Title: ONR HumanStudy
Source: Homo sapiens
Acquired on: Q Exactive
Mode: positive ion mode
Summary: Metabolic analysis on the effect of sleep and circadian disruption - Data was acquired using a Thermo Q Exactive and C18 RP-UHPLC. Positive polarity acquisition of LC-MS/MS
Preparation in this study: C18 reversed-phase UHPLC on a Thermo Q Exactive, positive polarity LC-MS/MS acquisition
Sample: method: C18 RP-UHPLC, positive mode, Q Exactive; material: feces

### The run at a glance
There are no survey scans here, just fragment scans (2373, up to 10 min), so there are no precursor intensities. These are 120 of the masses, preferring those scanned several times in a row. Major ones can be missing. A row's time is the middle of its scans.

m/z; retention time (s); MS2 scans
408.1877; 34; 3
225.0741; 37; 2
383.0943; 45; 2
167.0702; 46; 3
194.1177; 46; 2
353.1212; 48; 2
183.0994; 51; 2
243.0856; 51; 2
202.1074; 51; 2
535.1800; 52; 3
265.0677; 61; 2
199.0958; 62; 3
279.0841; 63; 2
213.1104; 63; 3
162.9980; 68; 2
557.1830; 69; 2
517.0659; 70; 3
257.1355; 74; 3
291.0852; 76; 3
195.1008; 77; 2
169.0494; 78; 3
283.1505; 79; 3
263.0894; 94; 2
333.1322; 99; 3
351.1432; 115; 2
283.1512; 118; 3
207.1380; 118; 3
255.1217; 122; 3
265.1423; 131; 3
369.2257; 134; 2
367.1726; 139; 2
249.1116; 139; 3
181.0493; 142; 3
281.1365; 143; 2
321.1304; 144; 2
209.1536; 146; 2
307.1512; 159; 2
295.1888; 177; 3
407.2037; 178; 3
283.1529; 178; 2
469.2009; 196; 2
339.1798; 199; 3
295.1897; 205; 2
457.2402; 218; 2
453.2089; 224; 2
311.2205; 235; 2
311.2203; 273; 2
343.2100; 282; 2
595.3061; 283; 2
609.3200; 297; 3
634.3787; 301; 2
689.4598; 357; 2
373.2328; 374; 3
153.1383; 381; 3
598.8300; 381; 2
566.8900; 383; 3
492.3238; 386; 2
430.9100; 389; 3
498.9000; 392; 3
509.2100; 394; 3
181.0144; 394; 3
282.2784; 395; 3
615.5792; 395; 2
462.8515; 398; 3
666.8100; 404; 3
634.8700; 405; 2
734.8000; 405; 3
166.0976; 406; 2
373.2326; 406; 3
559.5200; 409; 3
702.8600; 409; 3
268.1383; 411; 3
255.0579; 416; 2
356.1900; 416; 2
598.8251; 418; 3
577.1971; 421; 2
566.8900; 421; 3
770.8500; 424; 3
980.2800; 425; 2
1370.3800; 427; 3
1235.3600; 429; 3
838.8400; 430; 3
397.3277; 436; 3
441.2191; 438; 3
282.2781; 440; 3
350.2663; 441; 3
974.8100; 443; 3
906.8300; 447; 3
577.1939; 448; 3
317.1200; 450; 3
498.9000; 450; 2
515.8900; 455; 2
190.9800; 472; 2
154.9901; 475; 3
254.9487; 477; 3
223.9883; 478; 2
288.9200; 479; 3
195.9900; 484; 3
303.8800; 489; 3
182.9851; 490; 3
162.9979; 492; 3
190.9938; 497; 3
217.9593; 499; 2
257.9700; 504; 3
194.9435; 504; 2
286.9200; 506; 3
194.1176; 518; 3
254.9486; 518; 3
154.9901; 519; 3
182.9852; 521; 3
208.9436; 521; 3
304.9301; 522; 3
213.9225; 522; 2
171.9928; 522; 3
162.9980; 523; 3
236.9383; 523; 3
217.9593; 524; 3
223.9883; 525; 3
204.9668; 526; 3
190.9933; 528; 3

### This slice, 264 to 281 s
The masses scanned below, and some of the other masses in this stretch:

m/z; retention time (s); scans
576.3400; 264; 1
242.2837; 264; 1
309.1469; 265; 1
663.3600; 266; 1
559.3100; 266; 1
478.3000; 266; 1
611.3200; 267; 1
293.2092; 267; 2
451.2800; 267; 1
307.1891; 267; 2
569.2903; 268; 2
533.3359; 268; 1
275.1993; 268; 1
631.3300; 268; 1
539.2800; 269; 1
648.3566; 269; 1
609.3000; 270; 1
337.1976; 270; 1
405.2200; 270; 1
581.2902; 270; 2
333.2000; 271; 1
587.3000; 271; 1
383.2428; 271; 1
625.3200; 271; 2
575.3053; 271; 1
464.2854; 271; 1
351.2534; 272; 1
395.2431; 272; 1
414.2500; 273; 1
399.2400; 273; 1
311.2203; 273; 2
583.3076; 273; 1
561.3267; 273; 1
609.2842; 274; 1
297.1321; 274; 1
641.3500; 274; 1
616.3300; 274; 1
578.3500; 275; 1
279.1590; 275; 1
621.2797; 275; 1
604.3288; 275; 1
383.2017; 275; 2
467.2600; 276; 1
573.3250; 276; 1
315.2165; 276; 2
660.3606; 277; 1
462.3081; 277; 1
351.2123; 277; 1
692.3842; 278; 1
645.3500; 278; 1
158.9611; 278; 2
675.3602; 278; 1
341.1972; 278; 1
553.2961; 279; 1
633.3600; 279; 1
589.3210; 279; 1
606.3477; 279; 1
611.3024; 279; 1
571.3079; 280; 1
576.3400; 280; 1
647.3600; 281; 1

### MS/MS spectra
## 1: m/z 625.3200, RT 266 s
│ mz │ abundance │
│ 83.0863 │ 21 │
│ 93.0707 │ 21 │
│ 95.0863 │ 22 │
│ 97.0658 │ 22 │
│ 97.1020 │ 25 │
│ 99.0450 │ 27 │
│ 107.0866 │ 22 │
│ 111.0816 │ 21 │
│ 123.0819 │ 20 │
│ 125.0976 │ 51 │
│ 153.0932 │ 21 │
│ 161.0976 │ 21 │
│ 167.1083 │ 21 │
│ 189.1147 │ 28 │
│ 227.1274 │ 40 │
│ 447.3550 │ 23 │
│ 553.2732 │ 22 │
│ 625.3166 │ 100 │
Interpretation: Ion formula probably C30H50NaO12+. Another ion of the same compound would help confirm this.
Peak assignments: 625.3166 = C30H50NaO12+ precursor | 227.1274 = C12H19O4+ | 111.0816 = C7H11O+ | 107.0866 = C8H11+ | 99.0450 = C5H7O2+ | 97.1020 = C7H13+ | 97.0658 = C6H9O+ | 95.0863 = C7H11+ | 93.0707 = C7H9+ | 83.0863 = C6H11+

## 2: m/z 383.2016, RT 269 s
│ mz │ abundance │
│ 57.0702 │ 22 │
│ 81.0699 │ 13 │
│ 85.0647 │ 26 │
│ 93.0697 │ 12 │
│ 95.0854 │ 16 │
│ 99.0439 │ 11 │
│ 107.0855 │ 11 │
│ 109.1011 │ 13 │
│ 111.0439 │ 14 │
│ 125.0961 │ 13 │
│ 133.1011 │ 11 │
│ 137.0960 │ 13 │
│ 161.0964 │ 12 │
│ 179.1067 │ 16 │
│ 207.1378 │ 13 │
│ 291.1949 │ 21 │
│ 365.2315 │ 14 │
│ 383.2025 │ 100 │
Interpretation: Ion formula probably C18H32NaO7+. This spectrum alone may not be enough to confirm it.
Ranked candidates for C18H32O7 [M+Na]+: 43% Tributyl citrate, CCCCOC(=O)CC(O)(CC(=O)OCCCC)C(=O)OCCCC | 57% something else
Peak assignments: 383.2025 = C18H32NaO7+ precursor | 207.1378 = C13H19O2+ | 179.1067 = C11H15O2+ | 161.0964 = C11H13O+ | 137.0960 = C9H13O+ | 133.1011 = C10H13+ | 111.0439 = C6H7O2+ | 109.1011 = C8H13+ | 107.0855 = C8H11+ | 99.0439 = C5H7O2+ | 95.0854 = C7H11+ | 93.0697 = C7H9+ | 85.0647 = C5H9O+ | 81.0699 = C6H9+ | 57.0702 = C4H9+

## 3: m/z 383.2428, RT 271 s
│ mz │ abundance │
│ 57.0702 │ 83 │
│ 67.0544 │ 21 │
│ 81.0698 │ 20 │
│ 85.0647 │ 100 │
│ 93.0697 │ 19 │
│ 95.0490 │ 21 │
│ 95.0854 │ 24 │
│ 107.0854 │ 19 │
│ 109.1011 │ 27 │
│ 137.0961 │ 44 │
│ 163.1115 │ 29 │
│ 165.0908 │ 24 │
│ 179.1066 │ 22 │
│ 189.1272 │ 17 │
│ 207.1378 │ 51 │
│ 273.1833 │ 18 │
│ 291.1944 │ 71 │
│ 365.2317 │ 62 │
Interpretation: A weak lead: MG 18:4;O2, C21H34O6, [M+H]+. This scan alone may not settle the call.
Peak assignments: 365.2317 = C21H33O5+ (H2O lost) | 291.1944 = C18H27O3+ (C3H8O3 lost) | 273.1833 = C18H25O2+ | 207.1378 = C13H19O2+ | 189.1272 = C13H17O+ | 179.1066 = C11H15O2+ | 165.0908 = C10H13O2+ | 163.1115 = C11H15O+ | 137.0961 = C9H13O+ | 109.1011 = C8H13+ | 107.0854 = C8H11+ | 95.0854 = C7H11+ | 95.0490 = C6H7O+ | 93.0697 = C7H9+ | 85.0647 = C5H9O+ | 81.0698 = C6H9+ | 67.0544 = C5H7+ | 57.0702 = C4H9+

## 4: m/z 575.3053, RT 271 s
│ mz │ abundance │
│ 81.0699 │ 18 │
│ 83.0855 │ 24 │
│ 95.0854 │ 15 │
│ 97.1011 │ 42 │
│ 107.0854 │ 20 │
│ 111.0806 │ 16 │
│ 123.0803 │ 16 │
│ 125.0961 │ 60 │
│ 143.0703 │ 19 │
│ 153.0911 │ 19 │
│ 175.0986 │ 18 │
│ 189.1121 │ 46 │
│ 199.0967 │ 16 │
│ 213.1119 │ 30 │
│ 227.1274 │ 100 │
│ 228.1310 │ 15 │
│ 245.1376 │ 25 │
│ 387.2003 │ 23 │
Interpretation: Ion formula probably C28H47O12+.
Peak assignments: 387.2003 = C19H31O8+ | 245.1376 = C12H21O5+ | 227.1274 = C12H19O4+ | 213.1119 = C11H17O4+ | 199.0967 = C10H15O4+ | 189.1121 = C9H17O4+ | 143.0703 = C7H11O3+ | 111.0806 = C7H11O+ | 107.0854 = C8H11+ | 97.1011 = C7H13+ | 95.0854 = C7H11+ | 83.0855 = C6H11+ | 81.0699 = C6H9+

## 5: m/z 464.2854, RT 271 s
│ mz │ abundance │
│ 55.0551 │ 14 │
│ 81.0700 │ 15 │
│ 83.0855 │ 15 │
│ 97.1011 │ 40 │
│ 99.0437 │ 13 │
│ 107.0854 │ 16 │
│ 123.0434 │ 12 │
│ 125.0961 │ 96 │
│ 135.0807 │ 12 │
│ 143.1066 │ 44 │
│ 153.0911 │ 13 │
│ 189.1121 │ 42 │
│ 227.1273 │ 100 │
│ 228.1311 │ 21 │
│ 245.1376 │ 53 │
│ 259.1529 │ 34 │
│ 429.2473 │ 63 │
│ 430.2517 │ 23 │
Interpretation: Ion C22H42NO9+, likely [M+NH4]+ of C22H38O9; structure open.
Ranked candidates for C22H38O9 [M+NH4]+: 5% COC(=O)CCCCCCCC(=O)OCC(O)COC(=O)CCCCCCCC(=O)O (in silico) | 4% COC(=O)CCCCCCCC(=O)OC(CO)COC(=O)CCCCCCCC(=O)O (in silico) | 4% COC(=O)CCCCCCCC(=O)OCC(CO)OC(=O)CCCCCCCC(=O)O (in silico) | 87% something else
Peak assignments: 429.2473 = C22H37O8+ (H2O + NH3 lost) | 259.1529 = C13H23O5+ | 245.1376 = C12H21O5+ | 227.1273 = C12H19O4+ | 189.1121 = C9H17O4+ | 143.1066 = C8H15O2+ | 123.0434 = C7H7O2+ | 107.0854 = C8H11+ | 99.0437 = C5H7O2+ | 97.1011 = C7H13+ | 83.0855 = C6H11+ | 81.0700 = C6H9+ | 55.0551 = C4H7+

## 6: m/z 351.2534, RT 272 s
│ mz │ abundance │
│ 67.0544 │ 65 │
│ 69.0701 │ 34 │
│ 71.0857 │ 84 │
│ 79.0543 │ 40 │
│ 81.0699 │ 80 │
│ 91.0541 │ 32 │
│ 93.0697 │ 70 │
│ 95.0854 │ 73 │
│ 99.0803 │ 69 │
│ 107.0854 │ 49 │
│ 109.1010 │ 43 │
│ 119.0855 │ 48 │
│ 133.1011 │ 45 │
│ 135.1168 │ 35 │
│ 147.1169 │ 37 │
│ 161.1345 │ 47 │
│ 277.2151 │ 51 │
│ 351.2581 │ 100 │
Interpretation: Formula C21H34O4, ion [M+H]+. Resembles 10-Gingerol (CCCCCCCCCC(O)CC(=O)CCc1ccc(O)c(OC)c1) but not peak for peak; possibly an isomer. Chain, branch and double-bond positions are not determined. Compound class: Phenols.
Peak assignments: 147.1169 = C11H15+ | 135.1168 = C10H15+ | 133.1011 = C10H13+ | 119.0855 = C9H11+ | 109.1010 = C8H13+ | 107.0854 = C8H11+ | 95.0854 = C7H11+ | 93.0697 = C7H9+ | 91.0541 = C7H7+ | 81.0699 = C6H9+ | 79.0543 = C6H7+ | 71.0857 = C5H11+ | 69.0701 = C5H9+ | 67.0544 = C5H7+

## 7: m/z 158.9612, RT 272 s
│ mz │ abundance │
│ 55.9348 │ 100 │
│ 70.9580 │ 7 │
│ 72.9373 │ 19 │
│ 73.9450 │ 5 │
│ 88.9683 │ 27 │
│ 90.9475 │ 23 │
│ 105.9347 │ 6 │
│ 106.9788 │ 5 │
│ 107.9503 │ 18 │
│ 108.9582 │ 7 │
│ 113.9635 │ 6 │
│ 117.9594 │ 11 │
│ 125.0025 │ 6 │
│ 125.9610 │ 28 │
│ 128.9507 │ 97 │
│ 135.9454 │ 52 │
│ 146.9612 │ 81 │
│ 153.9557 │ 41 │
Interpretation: Reads as inorganic or metal-containing ion.

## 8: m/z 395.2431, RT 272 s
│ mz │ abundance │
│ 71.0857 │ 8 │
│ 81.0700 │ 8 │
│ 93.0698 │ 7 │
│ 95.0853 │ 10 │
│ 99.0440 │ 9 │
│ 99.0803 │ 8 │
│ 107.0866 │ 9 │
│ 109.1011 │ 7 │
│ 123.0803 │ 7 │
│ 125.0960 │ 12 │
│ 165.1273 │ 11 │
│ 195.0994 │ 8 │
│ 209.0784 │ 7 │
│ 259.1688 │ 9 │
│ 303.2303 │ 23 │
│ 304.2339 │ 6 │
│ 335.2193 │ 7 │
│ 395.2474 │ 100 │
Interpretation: Fragments with one fitting formula: 109.1011 C8H13+, 107.0866 C8H11+, 95.0853 C7H11+, 93.0698 C7H9+, 81.0700 C6H9+, 71.0857 C5H11+. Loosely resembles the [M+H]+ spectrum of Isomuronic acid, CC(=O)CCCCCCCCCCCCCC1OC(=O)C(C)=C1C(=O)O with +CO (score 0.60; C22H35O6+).

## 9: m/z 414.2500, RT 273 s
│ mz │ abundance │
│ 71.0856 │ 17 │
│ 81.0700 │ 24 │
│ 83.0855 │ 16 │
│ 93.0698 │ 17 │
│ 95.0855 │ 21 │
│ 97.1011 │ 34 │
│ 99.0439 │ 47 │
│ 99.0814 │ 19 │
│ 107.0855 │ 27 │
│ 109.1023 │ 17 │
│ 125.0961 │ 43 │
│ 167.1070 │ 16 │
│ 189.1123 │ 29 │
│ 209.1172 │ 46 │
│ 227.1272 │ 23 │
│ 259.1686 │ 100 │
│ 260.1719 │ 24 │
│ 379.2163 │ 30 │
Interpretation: Fragments with one fitting formula: 109.1023 C8H13+, 107.0855 C8H11+, 99.0814 C6H11O+, 97.1011 C7H13+, 95.0855 C7H11+, 93.0698 C7H9+, 83.0855 C6H11+, 81.0700 C6H9+, 71.0856 C5H11+.

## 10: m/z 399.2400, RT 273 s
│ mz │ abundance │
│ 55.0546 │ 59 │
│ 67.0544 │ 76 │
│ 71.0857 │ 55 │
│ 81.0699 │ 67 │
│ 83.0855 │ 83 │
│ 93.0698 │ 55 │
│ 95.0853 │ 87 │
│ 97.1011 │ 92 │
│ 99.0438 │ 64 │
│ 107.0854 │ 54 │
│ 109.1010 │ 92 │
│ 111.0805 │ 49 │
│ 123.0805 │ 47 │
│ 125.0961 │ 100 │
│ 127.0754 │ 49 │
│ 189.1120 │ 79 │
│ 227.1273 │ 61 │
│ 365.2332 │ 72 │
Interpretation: Ion C21H35O7+, likely [M+H]+ of C21H34O7; structure open.
Peak assignments: 227.1273 = C12H19O4+ | 189.1120 = C9H17O4+ | 127.0754 = C7H11O2+ | 111.0805 = C7H11O+ | 109.1010 = C8H13+ | 107.0854 = C8H11+ | 99.0438 = C5H7O2+ | 97.1011 = C7H13+ | 95.0853 = C7H11+ | 93.0698 = C7H9+ | 83.0855 = C6H11+ | 81.0699 = C6H9+ | 71.0857 = C5H11+ | 67.0544 = C5H7+ | 55.0546 = C4H7+

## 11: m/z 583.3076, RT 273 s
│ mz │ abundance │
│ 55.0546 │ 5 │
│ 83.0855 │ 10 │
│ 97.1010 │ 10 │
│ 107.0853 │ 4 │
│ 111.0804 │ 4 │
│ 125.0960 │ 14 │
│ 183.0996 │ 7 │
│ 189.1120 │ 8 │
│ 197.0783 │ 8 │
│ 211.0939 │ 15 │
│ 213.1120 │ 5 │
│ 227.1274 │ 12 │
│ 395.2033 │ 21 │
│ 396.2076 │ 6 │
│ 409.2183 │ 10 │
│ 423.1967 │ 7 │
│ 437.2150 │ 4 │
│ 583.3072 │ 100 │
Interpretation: Ion formula probably C28H48NaO11+.
Peak assignments: 583.3072 = C28H48NaO11+ precursor | 437.2150 = C21H34NaO8+ | 423.1967 = C20H32NaO8+ | 227.1274 = C12H19O4+ | 213.1120 = C11H17O4+ | 211.0939 = C9H16NaO4+ | 197.0783 = C8H14NaO4+ | 189.1120 = C9H17O4+ | 183.0996 = C8H16NaO3+ | 111.0804 = C7H11O+ | 107.0853 = C8H11+ | 97.1010 = C7H13+ | 83.0855 = C6H11+ | 55.0546 = C4H7+

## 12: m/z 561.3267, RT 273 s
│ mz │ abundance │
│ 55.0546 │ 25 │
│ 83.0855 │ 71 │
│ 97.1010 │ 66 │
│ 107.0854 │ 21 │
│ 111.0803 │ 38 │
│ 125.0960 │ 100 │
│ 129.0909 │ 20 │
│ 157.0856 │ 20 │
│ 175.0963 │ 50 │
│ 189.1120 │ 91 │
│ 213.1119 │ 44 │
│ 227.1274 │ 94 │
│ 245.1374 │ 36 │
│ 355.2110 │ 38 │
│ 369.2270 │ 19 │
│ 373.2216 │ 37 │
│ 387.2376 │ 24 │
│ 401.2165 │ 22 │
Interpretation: Ion formula probably C28H49O11+.
Peak assignments: 401.2165 = C20H33O8+ | 387.2376 = C20H35O7+ | 373.2216 = C19H33O7+ | 369.2270 = C20H33O6+ | 355.2110 = C19H31O6+ | 245.1374 = C12H21O5+ | 227.1274 = C12H19O4+ | 213.1119 = C11H17O4+ | 189.1120 = C9H17O4+ | 175.0963 = C8H15O4+ | 157.0856 = C8H13O3+ | 129.0909 = C7H13O2+ | 111.0803 = C7H11O+ | 107.0854 = C8H11+ | 97.1010 = C7H13+ | 83.0855 = C6H11+ | 55.0546 = C4H7+

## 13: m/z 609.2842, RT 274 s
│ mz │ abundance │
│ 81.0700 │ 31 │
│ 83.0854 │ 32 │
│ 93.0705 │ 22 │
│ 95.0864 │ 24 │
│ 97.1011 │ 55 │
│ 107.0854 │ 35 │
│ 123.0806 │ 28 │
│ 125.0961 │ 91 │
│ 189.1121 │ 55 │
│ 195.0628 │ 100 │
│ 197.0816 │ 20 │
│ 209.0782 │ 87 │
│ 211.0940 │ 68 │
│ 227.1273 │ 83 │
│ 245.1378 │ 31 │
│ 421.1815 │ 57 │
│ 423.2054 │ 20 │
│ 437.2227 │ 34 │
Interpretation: Ion formula probably C29H46NaO12+. Another ion of the same compound would help confirm this.
Peak assignments: 421.1815 = C20H30NaO8+ | 227.1273 = C12H19O4+ | 211.0940 = C9H16NaO4+ | 209.0782 = C9H14NaO4+ | 197.0816 = C10H13O4+ | 195.0628 = C8H12NaO4+ | 189.1121 = C9H17O4+ | 107.0854 = C8H11+ | 97.1011 = C7H13+ | 95.0864 = C7H11+ | 93.0705 = C7H9+ | 83.0854 = C6H11+ | 81.0700 = C6H9+

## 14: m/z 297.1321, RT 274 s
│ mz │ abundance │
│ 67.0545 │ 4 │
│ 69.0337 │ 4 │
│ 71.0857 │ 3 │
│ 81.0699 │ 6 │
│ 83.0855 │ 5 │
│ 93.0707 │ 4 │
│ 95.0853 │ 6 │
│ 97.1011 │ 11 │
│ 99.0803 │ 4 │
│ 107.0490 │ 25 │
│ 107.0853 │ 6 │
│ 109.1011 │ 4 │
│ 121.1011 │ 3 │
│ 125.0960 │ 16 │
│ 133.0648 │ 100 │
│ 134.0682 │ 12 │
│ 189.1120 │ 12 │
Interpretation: Ion C15H21O6+, likely [M+H]+ of C15H20O6; structure open. This scan alone may not settle the call.
Peak assignments: 189.1120 = C9H17O4+ | 133.0648 = C9H9O+ | 107.0853 = C8H11+ | 107.0490 = C7H7O+ | 97.1011 = C7H13+ | 95.0853 = C7H11+ | 83.0855 = C6H11+ | 81.0699 = C6H9+ | 67.0545 = C5H7+

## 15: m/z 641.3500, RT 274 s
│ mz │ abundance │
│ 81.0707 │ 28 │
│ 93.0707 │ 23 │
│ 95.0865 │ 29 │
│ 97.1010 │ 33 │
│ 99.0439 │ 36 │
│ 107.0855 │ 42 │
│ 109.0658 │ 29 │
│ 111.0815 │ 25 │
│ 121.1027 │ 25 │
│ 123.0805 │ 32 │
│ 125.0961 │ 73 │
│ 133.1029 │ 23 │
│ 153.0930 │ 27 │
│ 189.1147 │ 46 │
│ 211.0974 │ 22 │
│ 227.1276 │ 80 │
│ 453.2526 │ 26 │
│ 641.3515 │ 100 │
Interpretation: Ion formula probably C31H54NaO12+.
Peak assignments: 641.3515 = C31H54NaO12+ precursor | 227.1276 = C12H19O4+ | 211.0974 = C11H15O4+ | 111.0815 = C7H11O+ | 109.0658 = C7H9O+ | 107.0855 = C8H11+ | 99.0439 = C5H7O2+ | 97.1010 = C7H13+ | 95.0865 = C7H11+ | 93.0707 = C7H9+ | 81.0707 = C6H9+

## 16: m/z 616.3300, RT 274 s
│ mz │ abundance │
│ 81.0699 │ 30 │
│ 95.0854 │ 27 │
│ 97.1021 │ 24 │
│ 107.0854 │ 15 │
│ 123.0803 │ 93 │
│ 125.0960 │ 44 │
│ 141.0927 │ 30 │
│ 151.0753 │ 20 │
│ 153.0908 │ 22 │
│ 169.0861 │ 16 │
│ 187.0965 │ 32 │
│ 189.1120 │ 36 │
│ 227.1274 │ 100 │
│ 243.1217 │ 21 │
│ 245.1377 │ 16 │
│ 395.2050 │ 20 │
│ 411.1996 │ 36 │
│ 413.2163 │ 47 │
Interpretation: Fragments with one fitting formula: 107.0854 C8H11+, 97.1021 C7H13+, 95.0854 C7H11+, 81.0699 C6H9+. Ranked ion formulas (unconfirmed): C30H50NO12+, score 0.12.

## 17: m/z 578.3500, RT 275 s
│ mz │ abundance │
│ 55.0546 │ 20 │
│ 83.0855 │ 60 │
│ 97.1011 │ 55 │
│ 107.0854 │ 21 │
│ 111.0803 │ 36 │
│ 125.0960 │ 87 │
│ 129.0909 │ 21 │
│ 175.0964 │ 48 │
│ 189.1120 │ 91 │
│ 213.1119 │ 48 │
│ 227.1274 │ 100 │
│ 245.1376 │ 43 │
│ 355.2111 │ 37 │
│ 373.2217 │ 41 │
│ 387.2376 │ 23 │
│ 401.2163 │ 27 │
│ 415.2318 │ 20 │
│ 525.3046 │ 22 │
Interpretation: Ion formula probably C28H52NO11+.
Peak assignments: 525.3046 = C28H45O9+ (2 H2O + NH3 lost) | 415.2318 = C21H35O8+ | 401.2163 = C20H33O8+ | 387.2376 = C20H35O7+ | 373.2217 = C19H33O7+ | 355.2111 = C19H31O6+ | 245.1376 = C12H21O5+ | 227.1274 = C12H19O4+ | 213.1119 = C11H17O4+ | 189.1120 = C9H17O4+ | 175.0964 = C8H15O4+ | 129.0909 = C7H13O2+ | 111.0803 = C7H11O+ | 107.0854 = C8H11+ | 97.1011 = C7H13+ | 83.0855 = C6H11+ | 55.0546 = C4H7+

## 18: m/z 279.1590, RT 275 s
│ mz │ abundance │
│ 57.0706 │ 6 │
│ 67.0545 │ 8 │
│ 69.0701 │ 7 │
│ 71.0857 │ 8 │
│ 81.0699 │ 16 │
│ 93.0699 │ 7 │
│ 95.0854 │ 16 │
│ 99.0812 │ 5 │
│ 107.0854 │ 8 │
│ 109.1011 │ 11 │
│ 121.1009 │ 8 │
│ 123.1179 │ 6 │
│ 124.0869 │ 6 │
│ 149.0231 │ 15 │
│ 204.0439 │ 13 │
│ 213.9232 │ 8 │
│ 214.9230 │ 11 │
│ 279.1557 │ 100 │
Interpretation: Fragments with one fitting formula: 123.1179 C9H15+, 109.1011 C8H13+, 107.0854 C8H11+, 95.0854 C7H11+, 93.0699 C7H9+, 81.0699 C6H9+, 71.0857 C5H11+, 69.0701 C5H9+, 67.0545 C5H7+, 57.0706 C4H9+. Ranked ion formulas (unconfirmed): C16H23O4+, score 0.45.

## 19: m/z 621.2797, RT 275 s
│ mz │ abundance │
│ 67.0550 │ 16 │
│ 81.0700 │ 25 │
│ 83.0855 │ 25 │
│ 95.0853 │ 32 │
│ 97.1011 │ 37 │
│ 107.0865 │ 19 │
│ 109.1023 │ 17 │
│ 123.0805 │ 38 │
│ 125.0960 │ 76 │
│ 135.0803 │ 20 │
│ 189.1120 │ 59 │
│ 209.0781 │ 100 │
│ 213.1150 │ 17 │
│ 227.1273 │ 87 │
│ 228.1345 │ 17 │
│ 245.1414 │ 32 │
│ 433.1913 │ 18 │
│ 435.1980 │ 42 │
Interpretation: Fragments with one fitting formula: 109.1023 C8H13+, 107.0865 C8H11+, 97.1011 C7H13+, 83.0855 C6H11+, 81.0700 C6H9+, 67.0550 C5H7+.

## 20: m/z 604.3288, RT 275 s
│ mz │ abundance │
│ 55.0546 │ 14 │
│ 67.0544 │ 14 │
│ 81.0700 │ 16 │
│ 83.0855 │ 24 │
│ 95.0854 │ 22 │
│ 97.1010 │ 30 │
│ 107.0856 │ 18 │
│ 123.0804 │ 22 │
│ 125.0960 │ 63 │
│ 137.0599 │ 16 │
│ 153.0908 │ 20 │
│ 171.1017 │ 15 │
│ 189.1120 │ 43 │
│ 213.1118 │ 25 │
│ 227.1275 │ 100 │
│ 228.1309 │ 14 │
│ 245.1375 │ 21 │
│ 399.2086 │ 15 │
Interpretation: Fragments with one fitting formula: 107.0856 C8H11+, 97.1010 C7H13+, 95.0854 C7H11+, 83.0855 C6H11+, 81.0700 C6H9+, 67.0544 C5H7+, 55.0546 C4H7+.

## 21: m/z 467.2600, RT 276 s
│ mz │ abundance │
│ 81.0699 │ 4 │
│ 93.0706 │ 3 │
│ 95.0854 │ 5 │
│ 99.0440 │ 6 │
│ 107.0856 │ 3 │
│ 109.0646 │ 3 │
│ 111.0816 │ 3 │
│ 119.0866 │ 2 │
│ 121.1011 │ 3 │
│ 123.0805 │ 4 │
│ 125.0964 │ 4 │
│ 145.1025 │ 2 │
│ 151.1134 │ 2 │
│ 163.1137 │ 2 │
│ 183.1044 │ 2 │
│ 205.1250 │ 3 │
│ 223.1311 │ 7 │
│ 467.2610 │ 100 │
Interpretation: Fragments with one fitting formula: 119.0866 C9H11+, 111.0816 C7H11O+, 107.0856 C8H11+, 95.0854 C7H11+, 93.0706 C7H9+, 81.0699 C6H9+.

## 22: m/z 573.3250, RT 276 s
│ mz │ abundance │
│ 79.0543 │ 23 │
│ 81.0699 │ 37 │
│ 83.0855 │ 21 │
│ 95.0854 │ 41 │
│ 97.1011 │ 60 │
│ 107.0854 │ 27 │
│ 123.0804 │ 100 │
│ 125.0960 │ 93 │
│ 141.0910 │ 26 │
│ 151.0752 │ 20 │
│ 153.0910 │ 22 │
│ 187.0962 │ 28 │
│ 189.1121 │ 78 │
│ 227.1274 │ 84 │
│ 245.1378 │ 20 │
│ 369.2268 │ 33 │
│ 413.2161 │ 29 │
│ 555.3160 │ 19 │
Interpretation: Ion formula probably C29H49O11+. Another ion of the same compound would help confirm this.
Peak assignments: 555.3160 = C29H47O10+ (H2O lost) | 413.2161 = C21H33O8+ | 369.2268 = C20H33O6+ | 245.1378 = C12H21O5+ | 227.1274 = C12H19O4+ | 189.1121 = C9H17O4+ | 187.0962 = C9H15O4+ | 151.0752 = C9H11O2+ | 141.0910 = C8H13O2+ | 107.0854 = C8H11+ | 97.1011 = C7H13+ | 95.0854 = C7H11+ | 83.0855 = C6H11+ | 81.0699 = C6H9+ | 79.0543 = C6H7+

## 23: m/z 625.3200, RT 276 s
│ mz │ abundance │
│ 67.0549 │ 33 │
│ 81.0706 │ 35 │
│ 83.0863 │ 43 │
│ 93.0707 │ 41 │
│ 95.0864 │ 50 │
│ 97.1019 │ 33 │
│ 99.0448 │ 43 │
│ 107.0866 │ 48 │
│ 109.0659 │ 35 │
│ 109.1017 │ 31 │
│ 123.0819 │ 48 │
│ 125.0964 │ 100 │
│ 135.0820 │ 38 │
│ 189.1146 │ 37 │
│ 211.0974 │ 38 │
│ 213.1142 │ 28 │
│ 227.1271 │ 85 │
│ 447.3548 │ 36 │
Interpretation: Ion formula probably C30H50NaO12+.
Peak assignments: 211.0974 = C11H15O4+ | 109.1017 = C8H13+ | 109.0659 = C7H9O+ | 107.0866 = C8H11+ | 99.0448 = C5H7O2+ | 97.1019 = C7H13+ | 95.0864 = C7H11+ | 93.0707 = C7H9+ | 83.0863 = C6H11+ | 81.0706 = C6H9+ | 67.0549 = C5H7+

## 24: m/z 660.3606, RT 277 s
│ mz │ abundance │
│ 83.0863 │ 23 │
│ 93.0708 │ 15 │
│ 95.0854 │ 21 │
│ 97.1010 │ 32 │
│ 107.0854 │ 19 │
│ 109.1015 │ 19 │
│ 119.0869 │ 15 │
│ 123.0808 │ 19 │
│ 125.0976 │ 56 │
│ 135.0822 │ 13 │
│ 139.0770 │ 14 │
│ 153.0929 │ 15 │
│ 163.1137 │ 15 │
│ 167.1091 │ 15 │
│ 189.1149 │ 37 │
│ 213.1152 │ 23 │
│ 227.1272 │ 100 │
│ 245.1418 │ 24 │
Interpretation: Fragments with one fitting formula: 109.1015 C8H13+, 107.0854 C8H11+, 97.1010 C7H13+, 95.0854 C7H11+, 93.0708 C7H9+, 83.0863 C6H11+.

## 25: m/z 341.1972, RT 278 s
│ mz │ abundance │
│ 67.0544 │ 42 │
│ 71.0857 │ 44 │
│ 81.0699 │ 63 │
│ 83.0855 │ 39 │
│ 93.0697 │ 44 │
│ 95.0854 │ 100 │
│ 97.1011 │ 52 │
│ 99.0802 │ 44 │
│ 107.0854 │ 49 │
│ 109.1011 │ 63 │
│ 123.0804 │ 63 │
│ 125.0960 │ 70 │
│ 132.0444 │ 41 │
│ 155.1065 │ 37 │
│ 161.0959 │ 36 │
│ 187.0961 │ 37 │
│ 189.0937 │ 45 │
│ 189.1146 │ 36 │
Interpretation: Ion C18H29O6+, likely [M+H]+ of C18H28O6; structure open.
Peak assignments: 187.0961 = C9H15O4+ | 161.0959 = C11H13O+ | 155.1065 = C9H15O2+ | 109.1011 = C8H13+ | 107.0854 = C8H11+ | 99.0802 = C6H11O+ | 97.1011 = C7H13+ | 95.0854 = C7H11+ | 93.0697 = C7H9+ | 83.0855 = C6H11+ | 81.0699 = C6H9+ | 71.0857 = C5H11+ | 67.0544 = C5H7+

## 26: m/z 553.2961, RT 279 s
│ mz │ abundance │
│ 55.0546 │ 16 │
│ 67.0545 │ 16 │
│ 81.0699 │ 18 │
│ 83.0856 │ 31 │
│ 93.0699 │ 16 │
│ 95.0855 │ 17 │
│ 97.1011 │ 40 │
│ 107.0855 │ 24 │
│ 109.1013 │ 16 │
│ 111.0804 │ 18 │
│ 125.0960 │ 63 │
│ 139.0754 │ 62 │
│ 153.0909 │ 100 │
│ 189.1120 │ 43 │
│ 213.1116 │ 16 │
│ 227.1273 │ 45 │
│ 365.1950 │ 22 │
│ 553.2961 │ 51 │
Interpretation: Ion formula probably C29H45O10+. Another ion of the same compound would help confirm this.
Peak assignments: 553.2961 = C29H45O10+ precursor | 365.1950 = C20H29O6+ | 227.1273 = C12H19O4+ | 213.1116 = C11H17O4+ | 189.1120 = C9H17O4+ | 139.0754 = C8H11O2+ | 111.0804 = C7H11O+ | 109.1013 = C8H13+ | 107.0855 = C8H11+ | 97.1011 = C7H13+ | 95.0855 = C7H11+ | 93.0699 = C7H9+ | 83.0856 = C6H11+ | 81.0699 = C6H9+ | 67.0545 = C5H7+ | 55.0546 = C4H7+

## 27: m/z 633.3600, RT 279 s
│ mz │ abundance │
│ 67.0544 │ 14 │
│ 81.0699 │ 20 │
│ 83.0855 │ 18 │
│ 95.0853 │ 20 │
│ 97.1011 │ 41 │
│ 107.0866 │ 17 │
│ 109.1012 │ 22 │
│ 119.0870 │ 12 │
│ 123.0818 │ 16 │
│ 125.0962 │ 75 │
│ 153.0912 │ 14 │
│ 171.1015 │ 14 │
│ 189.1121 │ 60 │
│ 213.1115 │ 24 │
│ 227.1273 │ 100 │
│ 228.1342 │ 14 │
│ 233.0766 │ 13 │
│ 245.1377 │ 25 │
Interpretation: Fragments with one fitting formula: 109.1012 C8H13+, 107.0866 C8H11+, 97.1011 C7H13+, 95.0853 C7H11+, 83.0855 C6H11+, 81.0699 C6H9+, 67.0544 C5H7+.

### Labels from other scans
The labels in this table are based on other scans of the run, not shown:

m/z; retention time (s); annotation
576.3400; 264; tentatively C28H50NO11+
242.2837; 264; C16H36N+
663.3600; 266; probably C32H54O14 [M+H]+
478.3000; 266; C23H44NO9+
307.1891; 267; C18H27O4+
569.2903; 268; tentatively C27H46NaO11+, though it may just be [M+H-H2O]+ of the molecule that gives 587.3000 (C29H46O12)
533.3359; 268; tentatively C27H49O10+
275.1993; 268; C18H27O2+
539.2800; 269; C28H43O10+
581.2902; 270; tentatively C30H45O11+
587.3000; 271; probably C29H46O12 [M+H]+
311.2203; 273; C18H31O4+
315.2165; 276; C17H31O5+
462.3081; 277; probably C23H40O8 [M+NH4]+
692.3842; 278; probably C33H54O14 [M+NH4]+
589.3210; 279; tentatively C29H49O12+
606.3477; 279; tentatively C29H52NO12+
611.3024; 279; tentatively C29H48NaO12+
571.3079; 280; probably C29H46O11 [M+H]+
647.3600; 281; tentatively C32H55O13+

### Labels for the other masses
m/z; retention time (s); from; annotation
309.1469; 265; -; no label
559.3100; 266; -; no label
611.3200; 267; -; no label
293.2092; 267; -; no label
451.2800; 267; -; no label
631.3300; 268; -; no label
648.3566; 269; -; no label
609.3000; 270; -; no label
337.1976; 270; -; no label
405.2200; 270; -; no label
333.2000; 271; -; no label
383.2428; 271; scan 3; tentatively MG 18:4;O2, C21H34O6 [M+H]+
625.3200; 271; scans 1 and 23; tentatively C30H50NaO12+
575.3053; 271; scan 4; tentatively C28H47O12+
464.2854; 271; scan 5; probably C22H38O9 [M+NH4]+
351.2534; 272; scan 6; tentatively 10-Gingerol or an isomer, C21H34O4 [M+H]+
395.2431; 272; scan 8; no label
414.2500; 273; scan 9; no label
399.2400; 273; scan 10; probably C21H34O7 [M+H]+
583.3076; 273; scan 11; tentatively C28H48NaO11+
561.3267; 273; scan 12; tentatively C28H49O11+
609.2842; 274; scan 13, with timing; probably [M+Na]+ of the molecule that gives 587.3000 (C29H46O12)
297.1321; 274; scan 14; probably C15H20O6 [M+H]+
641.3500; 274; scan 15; tentatively C31H54NaO12+
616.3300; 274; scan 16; no label
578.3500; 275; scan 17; tentatively C28H52NO11+
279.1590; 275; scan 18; no label
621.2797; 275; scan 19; no label
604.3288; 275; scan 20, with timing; probably [M+NH4]+ of the molecule that gives 587.3000 (C29H46O12)
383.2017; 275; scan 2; tentatively C18H32NaO7+
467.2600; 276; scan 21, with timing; probably [M+Na]+ of the molecule that gives 462.3081 (C23H40O8)
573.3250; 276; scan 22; tentatively C29H49O11+
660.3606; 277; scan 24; no label
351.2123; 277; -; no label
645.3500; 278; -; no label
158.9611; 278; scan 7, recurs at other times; probably an inorganic or metal-containing ion (perhaps background, or a peak's tail)
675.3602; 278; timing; probably [M+H]+ of the molecule that gives 692.3842 (C33H54O14)
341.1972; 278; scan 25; probably C18H28O6 [M+H]+
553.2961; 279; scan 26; tentatively C29H45O10+
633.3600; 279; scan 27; no label
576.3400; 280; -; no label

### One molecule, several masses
- At 271 s, 3 masses probably come from one molecule, C29H46O12: 587.3000 [M+H]+, 609.2842 [M+Na]+ and 604.3288 [M+NH4]+.
- At 277 s, 2 masses probably come from one molecule, C23H40O8: 462.3081 [M+NH4]+ and 467.2600 [M+Na]+.
- At 278 s, 2 masses probably come from one molecule, C33H54O14: 692.3842 [M+NH4]+ and 675.3602 [M+H]+.